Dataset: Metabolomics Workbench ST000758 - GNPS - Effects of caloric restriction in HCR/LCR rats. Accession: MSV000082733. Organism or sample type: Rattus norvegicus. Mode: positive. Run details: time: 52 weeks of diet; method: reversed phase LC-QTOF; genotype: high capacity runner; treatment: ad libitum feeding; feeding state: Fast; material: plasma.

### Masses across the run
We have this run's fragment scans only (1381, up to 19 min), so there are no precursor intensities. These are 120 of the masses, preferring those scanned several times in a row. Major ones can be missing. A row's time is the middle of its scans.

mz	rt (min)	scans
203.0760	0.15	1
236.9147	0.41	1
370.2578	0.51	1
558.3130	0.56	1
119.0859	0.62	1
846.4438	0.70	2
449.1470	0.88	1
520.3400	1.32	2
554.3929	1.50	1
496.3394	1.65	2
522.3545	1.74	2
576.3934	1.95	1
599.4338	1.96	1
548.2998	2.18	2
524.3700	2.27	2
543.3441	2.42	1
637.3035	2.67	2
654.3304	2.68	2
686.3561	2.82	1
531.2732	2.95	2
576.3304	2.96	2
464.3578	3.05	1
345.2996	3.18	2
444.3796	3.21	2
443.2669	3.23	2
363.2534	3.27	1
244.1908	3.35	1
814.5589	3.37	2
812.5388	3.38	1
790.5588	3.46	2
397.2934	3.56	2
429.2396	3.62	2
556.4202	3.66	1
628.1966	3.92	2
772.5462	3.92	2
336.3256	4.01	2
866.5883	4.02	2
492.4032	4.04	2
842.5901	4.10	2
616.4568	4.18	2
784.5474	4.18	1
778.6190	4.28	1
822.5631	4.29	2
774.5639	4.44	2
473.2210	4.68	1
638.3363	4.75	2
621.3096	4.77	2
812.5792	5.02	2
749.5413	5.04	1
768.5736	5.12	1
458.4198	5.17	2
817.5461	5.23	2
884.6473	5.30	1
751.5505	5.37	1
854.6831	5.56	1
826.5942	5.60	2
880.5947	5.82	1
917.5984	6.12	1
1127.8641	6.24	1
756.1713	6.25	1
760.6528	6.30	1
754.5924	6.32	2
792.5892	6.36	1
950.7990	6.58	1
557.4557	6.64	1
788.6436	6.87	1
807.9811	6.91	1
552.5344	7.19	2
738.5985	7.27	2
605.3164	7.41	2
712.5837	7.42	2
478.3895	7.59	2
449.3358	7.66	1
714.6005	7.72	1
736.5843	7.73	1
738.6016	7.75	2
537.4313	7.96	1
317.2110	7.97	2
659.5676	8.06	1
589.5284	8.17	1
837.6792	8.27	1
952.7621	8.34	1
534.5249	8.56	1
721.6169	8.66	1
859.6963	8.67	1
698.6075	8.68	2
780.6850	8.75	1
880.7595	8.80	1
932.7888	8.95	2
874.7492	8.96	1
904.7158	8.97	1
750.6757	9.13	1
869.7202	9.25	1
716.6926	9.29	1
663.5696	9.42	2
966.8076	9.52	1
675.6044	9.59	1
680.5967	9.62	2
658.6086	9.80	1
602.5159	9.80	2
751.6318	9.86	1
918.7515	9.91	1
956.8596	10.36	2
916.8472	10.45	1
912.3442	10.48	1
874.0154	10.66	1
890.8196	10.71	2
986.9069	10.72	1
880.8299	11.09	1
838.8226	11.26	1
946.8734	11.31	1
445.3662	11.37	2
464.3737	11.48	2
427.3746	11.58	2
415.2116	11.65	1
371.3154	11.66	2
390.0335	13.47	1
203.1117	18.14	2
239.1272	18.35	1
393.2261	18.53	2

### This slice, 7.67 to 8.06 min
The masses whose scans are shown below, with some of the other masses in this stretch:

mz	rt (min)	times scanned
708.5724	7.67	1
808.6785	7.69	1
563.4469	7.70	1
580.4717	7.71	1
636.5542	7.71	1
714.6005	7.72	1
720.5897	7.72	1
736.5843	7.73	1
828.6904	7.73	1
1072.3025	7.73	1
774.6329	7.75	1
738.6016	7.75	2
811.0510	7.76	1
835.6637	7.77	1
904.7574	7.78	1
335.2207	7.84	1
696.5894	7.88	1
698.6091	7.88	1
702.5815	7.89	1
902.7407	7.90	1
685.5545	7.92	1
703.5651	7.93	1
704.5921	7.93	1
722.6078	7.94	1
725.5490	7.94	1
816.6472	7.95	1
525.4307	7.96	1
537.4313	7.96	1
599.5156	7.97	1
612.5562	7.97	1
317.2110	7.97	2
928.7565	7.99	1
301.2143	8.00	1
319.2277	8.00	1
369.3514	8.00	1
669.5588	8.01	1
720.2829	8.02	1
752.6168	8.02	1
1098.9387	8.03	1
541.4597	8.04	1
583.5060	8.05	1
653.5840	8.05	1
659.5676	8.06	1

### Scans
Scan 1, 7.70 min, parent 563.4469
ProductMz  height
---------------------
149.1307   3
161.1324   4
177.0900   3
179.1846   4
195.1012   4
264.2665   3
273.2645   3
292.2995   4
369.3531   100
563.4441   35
Ion formula probably C38H59O3+. This ion alone may not settle the call.
Annotated peaks: 161.1324 C12H17+; 369.3531 C27H45+; 563.4441 C38H59O3+ (precursor)

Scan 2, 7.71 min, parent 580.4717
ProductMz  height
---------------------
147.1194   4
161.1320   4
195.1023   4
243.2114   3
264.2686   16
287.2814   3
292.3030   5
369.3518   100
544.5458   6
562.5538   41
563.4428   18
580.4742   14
Ion formula probably C38H62NO3+. This ion alone may not settle the call.
Annotated peaks: 264.2686 C18H34N+; 369.3518 C27H45+; 580.4742 C38H62NO3+ (precursor)

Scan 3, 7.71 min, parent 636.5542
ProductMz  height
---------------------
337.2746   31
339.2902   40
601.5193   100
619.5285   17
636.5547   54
DG 18:1_18:2, C39H70O5, [M+NH4]+; diacylglycerol by its class-specific fragments.
Annotated peaks: 337.2746 C21H37O3+; 339.2902 C21H39O3+; 601.5193 C39H69O4+ (H2O + NH3 lost); 619.5285 C39H71O5+ (NH3 lost); 636.5547 C39H74NO5+ (precursor)

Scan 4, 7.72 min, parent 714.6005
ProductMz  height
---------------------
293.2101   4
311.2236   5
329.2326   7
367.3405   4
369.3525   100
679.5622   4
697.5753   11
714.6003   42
A weak lead: CE 18:2;O3, C45H76O5, [M+NH4]+.
Annotated peaks: 311.2236 C18H31O4+; 329.2326 C18H33O5+; 369.3525 C27H45+; 697.5753 C45H77O5+ (NH3 lost); 714.6003 C45H80NO5+ (precursor)

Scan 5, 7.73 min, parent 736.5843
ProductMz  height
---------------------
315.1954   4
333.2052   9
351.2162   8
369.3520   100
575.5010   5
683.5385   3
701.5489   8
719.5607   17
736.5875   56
C47H78NO5+; most likely C47H74O5 as [M+NH4]+. No structure assigned.
Annotated peaks: 333.2052 C20H29O4+; 351.2162 C20H31O5+; 369.3520 C27H45+; 701.5489 C47H73O4+ (H2O + NH3 lost); 719.5607 C47H75O5+ (NH3 lost); 736.5875 C47H78NO5+ (precursor)

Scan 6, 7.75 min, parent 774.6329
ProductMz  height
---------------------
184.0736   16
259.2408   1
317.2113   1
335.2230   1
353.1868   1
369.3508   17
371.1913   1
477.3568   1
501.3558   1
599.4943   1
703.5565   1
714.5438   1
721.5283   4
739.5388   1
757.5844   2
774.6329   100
Level 3: PC O-36:1 | C44H88NO7P | [M+H]+.
Annotated peaks: 184.0736 C5H15NO4P+; 335.2230 C20H31O4+; 369.3508 C27H45+; 774.6329 C44H89NO7P+ (precursor)

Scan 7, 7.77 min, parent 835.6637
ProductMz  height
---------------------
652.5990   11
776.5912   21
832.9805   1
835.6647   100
Probably SM 42:2;O2, C47H93N2O6P, as [M+Na]+.
Annotated peaks: 776.5912 C44H84NNaO6P+ (C3H9N lost); 835.6647 C47H93N2NaO6P+ (precursor)

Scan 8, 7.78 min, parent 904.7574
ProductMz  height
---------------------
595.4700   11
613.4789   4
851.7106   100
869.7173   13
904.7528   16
Ion formula probably C55H102NO8+.
Annotated peaks: 851.7106 C55H95O6+ (2 H2O + NH3 lost); 904.7528 C55H102NO8+ (precursor)

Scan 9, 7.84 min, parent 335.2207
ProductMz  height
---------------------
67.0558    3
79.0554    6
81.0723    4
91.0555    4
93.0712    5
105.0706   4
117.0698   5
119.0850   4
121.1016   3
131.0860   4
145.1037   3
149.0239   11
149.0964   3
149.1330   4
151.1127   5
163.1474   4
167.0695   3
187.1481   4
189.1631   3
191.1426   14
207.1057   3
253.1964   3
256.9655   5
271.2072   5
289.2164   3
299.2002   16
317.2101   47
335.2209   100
Composition C20H31O4+; not identified further.
Annotated peaks: 79.0554 C6H7+; 91.0555 C7H7+; 105.0706 C8H9+; 117.0698 C9H9+; 119.0850 C9H11+; 121.1016 C9H13+; 131.0860 C10H11+; 149.0239 C8H5O3+; 149.0964 C10H13O+; 149.1330 C11H17+; 151.1127 C10H15O+; 187.1481 C14H19+; 191.1426 C13H19O+; 253.1964 C19H25+; 271.2072 C19H27O+ (CH2O2 + H2O lost); 289.2164 C19H29O2+ (CH2O2 lost); 299.2002 C20H27O2+ (2 H2O lost); 335.2209 C20H31O4+ (precursor)

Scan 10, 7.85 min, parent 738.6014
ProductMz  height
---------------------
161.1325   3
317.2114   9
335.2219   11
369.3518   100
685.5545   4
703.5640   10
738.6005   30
[M+NH4]+ of C47H76O5; a weak lead is CCCCCC(O)C=CC1C(O)CC(=O)C1CC=CCCCC(=O)OC1CCC2(C)C(=CCC3C2CCC2(C)C(C(C)CCCC(C)C)CCC32)C1 or something close to it.
Annotated peaks: 317.2114 C20H29O3+; 335.2219 C20H31O4+; 369.3518 C27H45+; 738.6005 C47H80NO5+ (precursor)
Chance of each structure for C47H76O5 [M+NH4]+: CCCCCC(O)C=CC1C(O)CC(=O)C1CC=CCCCC(=O)OC1CCC2(C)C(=CCC3C2CCC2(C)C(C(C)CCCC(C)C)CCC32)C1, p=0.30; something else, p=0.70

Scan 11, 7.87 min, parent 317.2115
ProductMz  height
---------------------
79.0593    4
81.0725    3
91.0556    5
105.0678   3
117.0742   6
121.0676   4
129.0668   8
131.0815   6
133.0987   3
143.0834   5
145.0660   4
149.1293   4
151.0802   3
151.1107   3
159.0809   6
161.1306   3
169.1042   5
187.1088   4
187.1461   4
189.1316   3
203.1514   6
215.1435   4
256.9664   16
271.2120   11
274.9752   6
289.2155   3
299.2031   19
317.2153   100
Neutral losses: H2O to 299.2031. No confident formula. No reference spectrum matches.

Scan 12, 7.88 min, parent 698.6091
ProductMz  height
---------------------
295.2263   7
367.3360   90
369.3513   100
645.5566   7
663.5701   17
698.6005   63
Candidate ion formulas, none certain: C45H80NO4+ 0.47. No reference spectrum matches.

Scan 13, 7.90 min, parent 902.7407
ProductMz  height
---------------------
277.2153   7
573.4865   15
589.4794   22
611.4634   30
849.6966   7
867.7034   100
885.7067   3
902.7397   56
No confident formula. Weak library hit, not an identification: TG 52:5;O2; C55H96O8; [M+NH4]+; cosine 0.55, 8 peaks.

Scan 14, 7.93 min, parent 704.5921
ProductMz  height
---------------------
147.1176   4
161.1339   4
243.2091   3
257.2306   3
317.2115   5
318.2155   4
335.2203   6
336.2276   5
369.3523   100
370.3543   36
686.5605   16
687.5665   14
Ion formula probably C47H78NO3+.
Annotated peaks: 147.1176 C11H15+; 317.2115 C20H29O3+; 369.3523 C27H45+

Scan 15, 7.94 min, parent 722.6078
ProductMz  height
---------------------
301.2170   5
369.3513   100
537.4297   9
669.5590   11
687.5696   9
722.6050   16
[M+NH4]+ of CE 20:4;O2, C47H76O4.
Annotated peaks: 301.2170 C20H29O2+; 369.3513 C27H45+; 537.4297 C36H57O3+; 669.5590 C47H73O2+ (2 H2O + NH3 lost); 687.5696 C47H75O3+ (H2O + NH3 lost); 722.6050 C47H80NO4+ (precursor)

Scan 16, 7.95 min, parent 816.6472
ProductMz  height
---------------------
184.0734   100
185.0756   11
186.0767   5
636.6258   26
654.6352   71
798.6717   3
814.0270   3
Lipid: PC 38:1 (C46H90NO8P, [M+H]+).
Annotated peaks: 184.0734 C5H15NO4P+

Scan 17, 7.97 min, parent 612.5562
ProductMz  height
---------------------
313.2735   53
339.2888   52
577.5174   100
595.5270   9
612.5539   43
diacylglycerol; DG 16:0_18:1; C37H70O5; [M+NH4]+.
Annotated peaks: 313.2735 C19H37O3+; 339.2888 C21H39O3+; 612.5539 C37H74NO5+ (precursor)

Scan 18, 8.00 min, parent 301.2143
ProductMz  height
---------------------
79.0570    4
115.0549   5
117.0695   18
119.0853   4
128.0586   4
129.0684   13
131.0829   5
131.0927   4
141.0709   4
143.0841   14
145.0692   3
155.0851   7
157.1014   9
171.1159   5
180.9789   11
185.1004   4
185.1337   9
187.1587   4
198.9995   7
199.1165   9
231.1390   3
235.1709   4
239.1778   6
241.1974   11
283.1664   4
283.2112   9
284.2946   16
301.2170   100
Composition C20H29O2+; not identified further. A better scan would help confirm this.

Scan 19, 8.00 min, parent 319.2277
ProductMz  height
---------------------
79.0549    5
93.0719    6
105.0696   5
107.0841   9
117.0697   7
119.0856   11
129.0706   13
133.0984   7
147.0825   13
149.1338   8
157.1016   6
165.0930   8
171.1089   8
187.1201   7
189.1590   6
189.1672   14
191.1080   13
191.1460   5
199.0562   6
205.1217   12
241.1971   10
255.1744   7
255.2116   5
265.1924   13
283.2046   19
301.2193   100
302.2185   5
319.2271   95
Composition C20H31O3+; not identified further. A better scan would help confirm this.

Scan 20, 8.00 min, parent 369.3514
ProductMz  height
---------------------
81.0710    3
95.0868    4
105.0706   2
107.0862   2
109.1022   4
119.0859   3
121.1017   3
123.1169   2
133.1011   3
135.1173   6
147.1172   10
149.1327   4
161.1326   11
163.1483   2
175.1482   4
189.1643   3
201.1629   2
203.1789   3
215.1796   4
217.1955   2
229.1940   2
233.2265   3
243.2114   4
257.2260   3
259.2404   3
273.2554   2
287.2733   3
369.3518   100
Composition C27H45+; not identified further. Likely class: Steroids and steroid derivatives.
Annotated peaks: 81.0710 C6H9+; 95.0868 C7H11+; 105.0706 C8H9+; 107.0862 C8H11+; 109.1022 C8H13+; 119.0859 C9H11+; 121.1017 C9H13+; 123.1169 C9H15+; 133.1011 C10H13+; 135.1173 C10H15+; 147.1172 C11H15+; 149.1327 C11H17+; 161.1326 C12H17+; 163.1483 C12H19+; 175.1482 C13H19+; 189.1643 C14H21+; 203.1789 C15H23+; 215.1796 C16H23+; 217.1955 C16H25+; 233.2265 C17H29+; 243.2114 C18H27+; 257.2260 C19H29+; 287.2733 C21H35+ (C6H10 lost); 369.3518 C27H45+ (precursor)

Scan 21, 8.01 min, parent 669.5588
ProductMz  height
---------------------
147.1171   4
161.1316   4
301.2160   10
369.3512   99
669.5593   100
Elutes with scan 15, and together they fit one molecule, C47H76O4, as [M+NH4]+ there and [M+H-2H2O]+ here. Without that clue: [M+H]+ of C47H72O2; a weak lead is CC(C=CC1=C(C)CCCC1(C)C)=CC=CC(C)=CC(=O)OC1CCC2(C)C(=CCC3C2CCC2(C)C(C(C)CCCC(C)C)CCC32)C1 or something close to it.
Annotated peaks: 301.2160 C20H29O2+; 369.3512 C27H45+; 669.5593 C47H73O2+ (precursor)
Chance of each structure for C47H72O2 [M+H]+: CC(C=CC1=C(C)CCCC1(C)C)=CC=CC(C)=CC(=O)OC1CCC2(C)C(=CCC3C2CCC2(C)C(C(C)CCCC(C)C)CCC32)C1, p=0.21; CC(C=CC1=C(C)CCCC1(C)C)=CC=CC(C)=CC(=O)OC1CCC2(C)C(=CCC3C4CC(C(C)CCCC(C)C)CC4(C)CCC32)C1, p=0.11; something else, p=0.68

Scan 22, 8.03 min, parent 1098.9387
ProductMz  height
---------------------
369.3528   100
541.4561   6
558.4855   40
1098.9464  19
Ion formula probably C72H124NO6+. This ion alone may not settle the call.
Annotated peaks: 369.3528 C27H45+; 1098.9464 C72H124NO6+ (precursor)

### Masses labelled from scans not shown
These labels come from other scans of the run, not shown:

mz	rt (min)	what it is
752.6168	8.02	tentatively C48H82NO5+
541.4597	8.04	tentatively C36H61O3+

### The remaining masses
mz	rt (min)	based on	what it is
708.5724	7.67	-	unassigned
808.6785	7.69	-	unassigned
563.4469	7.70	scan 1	tentatively C38H59O3+
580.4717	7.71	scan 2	tentatively C38H62NO3+
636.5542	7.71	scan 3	DG 18:1_18:2, C39H70O5 [M+NH4]+
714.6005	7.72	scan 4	tentatively CE 18:2;O3, C45H76O5 [M+NH4]+
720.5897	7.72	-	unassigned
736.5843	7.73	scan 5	probably C47H74O5 [M+NH4]+
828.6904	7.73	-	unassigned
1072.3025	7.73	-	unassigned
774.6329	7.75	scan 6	PC O-36:1, C44H88NO7P [M+H]+
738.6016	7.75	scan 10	tentatively CCCCCC(O)C=CC1C(O)CC(=O)C1CC=CCCCC(=O)OC1CCC2(C)C(=CCC3C2CCC2(C)C(C(C)CCCC(C)C)CCC32)C1 or an isomer, C47H76O5 [M+NH4]+
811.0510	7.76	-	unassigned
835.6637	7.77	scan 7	likely SM 42:2;O2, C47H93N2O6P [M+Na]+
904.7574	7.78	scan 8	tentatively C55H102NO8+
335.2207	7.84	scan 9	C20H31O4+
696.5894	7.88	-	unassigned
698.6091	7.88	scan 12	unassigned
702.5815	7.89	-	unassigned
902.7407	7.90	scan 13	unassigned
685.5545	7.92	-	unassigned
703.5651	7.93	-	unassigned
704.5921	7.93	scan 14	tentatively C47H78NO3+
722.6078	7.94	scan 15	CE 20:4;O2, C47H76O4 [M+NH4]+
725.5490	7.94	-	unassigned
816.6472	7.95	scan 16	PC 38:1, C46H90NO8P [M+H]+
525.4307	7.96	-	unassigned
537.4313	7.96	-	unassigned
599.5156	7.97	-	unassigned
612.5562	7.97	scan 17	DG 16:0_18:1, C37H70O5 [M+NH4]+
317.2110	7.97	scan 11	unassigned
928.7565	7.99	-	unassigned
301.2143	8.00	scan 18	probably C20H29O2+
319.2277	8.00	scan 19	probably C20H31O3+
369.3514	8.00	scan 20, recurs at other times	C27H45+ (perhaps background, or a peak's tail)
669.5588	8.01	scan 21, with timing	tentatively CC(C=CC1=C(C)CCCC1(C)C)=CC=CC(C)=CC(=O)OC1CCC2(C)C(=CCC3C2CCC2(C)C(C(C)CCCC(C)C)CCC32)C1 or an isomer, C47H72O2 [M+H]+, though it may just be [M+H-2H2O]+ of the molecule that gives 722.6078 (CE 20:4;O2)
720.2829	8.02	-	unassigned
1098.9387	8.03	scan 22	tentatively C72H124NO6+
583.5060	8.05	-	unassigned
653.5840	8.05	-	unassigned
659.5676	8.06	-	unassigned